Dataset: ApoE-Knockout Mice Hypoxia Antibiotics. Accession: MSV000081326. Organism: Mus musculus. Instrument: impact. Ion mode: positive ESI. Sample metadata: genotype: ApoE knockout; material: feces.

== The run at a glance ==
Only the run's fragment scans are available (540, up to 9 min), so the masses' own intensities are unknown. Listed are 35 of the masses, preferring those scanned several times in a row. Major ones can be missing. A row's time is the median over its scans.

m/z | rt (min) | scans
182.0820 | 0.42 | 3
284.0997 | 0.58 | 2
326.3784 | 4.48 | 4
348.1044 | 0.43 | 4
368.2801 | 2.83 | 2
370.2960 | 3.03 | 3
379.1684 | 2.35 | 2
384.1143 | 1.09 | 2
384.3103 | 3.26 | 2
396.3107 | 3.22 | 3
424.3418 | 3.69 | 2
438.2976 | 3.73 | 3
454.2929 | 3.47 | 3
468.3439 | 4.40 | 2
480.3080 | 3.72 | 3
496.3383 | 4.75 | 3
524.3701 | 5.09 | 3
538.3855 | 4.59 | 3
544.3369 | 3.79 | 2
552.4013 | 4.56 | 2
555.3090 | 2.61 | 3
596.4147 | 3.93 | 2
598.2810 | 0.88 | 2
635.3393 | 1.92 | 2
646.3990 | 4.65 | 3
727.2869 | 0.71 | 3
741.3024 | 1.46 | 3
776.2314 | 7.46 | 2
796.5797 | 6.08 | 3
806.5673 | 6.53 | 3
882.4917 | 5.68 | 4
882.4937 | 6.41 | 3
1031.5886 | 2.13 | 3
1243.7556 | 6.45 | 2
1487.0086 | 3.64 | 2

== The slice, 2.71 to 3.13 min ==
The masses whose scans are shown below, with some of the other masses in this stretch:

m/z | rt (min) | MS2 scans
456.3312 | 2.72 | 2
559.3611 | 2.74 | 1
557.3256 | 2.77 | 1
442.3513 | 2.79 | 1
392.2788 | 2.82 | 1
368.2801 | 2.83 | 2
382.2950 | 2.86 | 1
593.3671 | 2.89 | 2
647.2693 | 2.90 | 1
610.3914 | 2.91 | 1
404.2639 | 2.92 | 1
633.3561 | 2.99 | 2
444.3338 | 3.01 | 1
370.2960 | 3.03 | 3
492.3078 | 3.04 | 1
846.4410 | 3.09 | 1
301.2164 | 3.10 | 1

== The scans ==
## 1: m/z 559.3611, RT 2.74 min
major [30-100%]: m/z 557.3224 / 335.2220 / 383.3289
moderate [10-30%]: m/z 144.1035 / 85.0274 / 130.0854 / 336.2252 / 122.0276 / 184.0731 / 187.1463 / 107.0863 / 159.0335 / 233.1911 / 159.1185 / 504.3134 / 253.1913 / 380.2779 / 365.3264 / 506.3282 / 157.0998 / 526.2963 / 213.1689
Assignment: Ion formula probably C33H51O7+. A better scan would help confirm this.

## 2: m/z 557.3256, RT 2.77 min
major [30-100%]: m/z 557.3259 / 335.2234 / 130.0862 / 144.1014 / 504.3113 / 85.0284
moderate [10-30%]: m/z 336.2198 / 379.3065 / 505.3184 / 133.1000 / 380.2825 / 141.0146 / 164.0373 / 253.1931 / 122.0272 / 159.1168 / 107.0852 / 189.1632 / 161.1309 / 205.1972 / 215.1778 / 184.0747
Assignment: By mass alone: 159.1168 C12H15+, 107.0852 C8H11+, 85.0284 C4H5O2+.

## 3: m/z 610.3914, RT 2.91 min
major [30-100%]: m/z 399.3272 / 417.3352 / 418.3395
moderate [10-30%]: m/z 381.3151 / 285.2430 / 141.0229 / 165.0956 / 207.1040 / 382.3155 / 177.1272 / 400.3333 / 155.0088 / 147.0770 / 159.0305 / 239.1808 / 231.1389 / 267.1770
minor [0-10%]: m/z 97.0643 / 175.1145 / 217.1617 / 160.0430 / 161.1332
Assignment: Ion formula probably C33H56NO9+. A better scan would help confirm this.
Peak formulas, by exact mass:
417.3352: C27H45O3+
399.3272: C27H43O2+
381.3151: C27H41O+
285.2430: C17H33O3+
239.1808: C18H23+
231.1389: C15H19O2+
207.1040: C15H13N+•
177.1272: C12H17O+
161.1332: C12H17+
159.0305: C9H5NO2+•
97.0643: C6H9O+

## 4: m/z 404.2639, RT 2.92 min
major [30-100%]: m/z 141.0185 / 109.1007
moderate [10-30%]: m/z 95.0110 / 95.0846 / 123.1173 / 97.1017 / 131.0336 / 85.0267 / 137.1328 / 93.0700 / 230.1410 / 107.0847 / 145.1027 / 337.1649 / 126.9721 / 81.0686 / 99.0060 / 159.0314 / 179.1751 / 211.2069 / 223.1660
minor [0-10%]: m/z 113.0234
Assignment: Ion formula probably C20H38NO7+.
Peak formulas, by exact mass:
211.2069: C14H27O+
159.0314: C9H5NO2+•
141.0185: C6H5O4+
137.1328: C10H17+
131.0336: C5H7O4+
123.1173: C9H15+
113.0234: C5H5O3+
109.1007: C8H13+
107.0847: C8H11+
97.1017: C7H13+
95.0846: C7H11+
93.0700: C7H9+
81.0686: C6H9+
Candidates for C20H34O7 [M+NH4]+, with the chance of each:
CCCCCCCCCCCCCC(=O)OCC(O)C1OC(=O)C(O)=C1O: 0.25
CCCCCCCCCCCCCC(=O)OC1=C(O)C(=O)OC1C(O)CO: 0.06
CCCCCCCCCCCCCC(=O)OCC(O)C1OC(=O)C(O)C1=O: 0.04
not listed: 0.65

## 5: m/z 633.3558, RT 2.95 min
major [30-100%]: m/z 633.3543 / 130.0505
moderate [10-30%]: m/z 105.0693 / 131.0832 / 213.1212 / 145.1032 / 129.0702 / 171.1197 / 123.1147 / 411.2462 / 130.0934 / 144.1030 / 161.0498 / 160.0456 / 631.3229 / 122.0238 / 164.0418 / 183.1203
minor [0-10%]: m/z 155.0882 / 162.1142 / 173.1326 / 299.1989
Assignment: By mass alone: 173.1326 C13H17+, 144.1030 C7H14NO2+, 130.0505 C5H8NO3+, 129.0702 C10H9+, 105.0693 C8H9+.

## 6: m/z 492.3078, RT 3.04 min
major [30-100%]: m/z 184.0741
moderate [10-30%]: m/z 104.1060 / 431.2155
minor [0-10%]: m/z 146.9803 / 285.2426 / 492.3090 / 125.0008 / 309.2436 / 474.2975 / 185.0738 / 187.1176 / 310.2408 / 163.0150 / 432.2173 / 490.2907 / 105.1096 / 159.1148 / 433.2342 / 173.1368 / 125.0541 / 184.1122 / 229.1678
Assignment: A weak lead: LPC 16:2, C24H46NO7P, [M+H]+. A better scan would help confirm this.
Peak formulas, by exact mass:
492.3090: C24H47NO7P+ (precursor)
474.2975: C24H45NO6P+ loss of H2O
309.2436: C19H33O3+
285.2426: C17H33O3+
184.0741: C5H15NO4P+
125.0008: C2H6O4P+
104.1060: C5H14NO+

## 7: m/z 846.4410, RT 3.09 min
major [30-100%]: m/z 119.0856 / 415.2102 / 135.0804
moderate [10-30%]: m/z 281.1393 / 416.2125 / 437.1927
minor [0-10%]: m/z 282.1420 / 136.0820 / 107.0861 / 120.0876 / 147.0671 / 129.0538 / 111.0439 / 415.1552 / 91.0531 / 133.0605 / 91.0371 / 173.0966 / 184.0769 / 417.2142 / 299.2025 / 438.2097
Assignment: Ion formula probably C48H64NO12+. Another ion of the same compound would help confirm this.
Peak formulas, by exact mass:
415.2102: C24H31O6+
415.1552: C26H23O5+
281.1393: C15H21O5+
135.0804: C9H11O+
129.0538: C6H9O3+
119.0856: C9H11+
111.0439: C6H7O2+
107.0861: C8H11+
91.0531: C7H7+

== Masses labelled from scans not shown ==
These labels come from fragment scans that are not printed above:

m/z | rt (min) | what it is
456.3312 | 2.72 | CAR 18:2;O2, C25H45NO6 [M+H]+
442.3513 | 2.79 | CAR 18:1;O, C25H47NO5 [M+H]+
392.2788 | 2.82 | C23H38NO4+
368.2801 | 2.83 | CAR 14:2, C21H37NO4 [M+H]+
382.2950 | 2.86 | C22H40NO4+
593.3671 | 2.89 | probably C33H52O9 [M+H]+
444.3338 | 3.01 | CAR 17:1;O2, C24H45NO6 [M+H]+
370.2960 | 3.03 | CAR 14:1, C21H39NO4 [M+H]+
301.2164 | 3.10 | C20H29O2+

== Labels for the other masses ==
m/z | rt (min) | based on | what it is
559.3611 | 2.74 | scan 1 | tentatively C33H51O7+
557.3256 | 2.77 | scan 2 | no label
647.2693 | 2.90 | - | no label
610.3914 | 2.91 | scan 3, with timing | probably [M+NH4]+ of the molecule that gives 593.3671 (C33H52O9)
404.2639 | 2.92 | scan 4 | tentatively C20H38NO7+
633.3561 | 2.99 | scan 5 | no label
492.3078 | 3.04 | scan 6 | tentatively LPC 16:2, C24H46NO7P [M+H]+
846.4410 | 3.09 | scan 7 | tentatively C48H64NO12+

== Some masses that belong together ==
- At 2.89 min, 2 masses probably come from one molecule, C33H52O9: 593.3671 [M+H]+ and 610.3914 [M+NH4]+.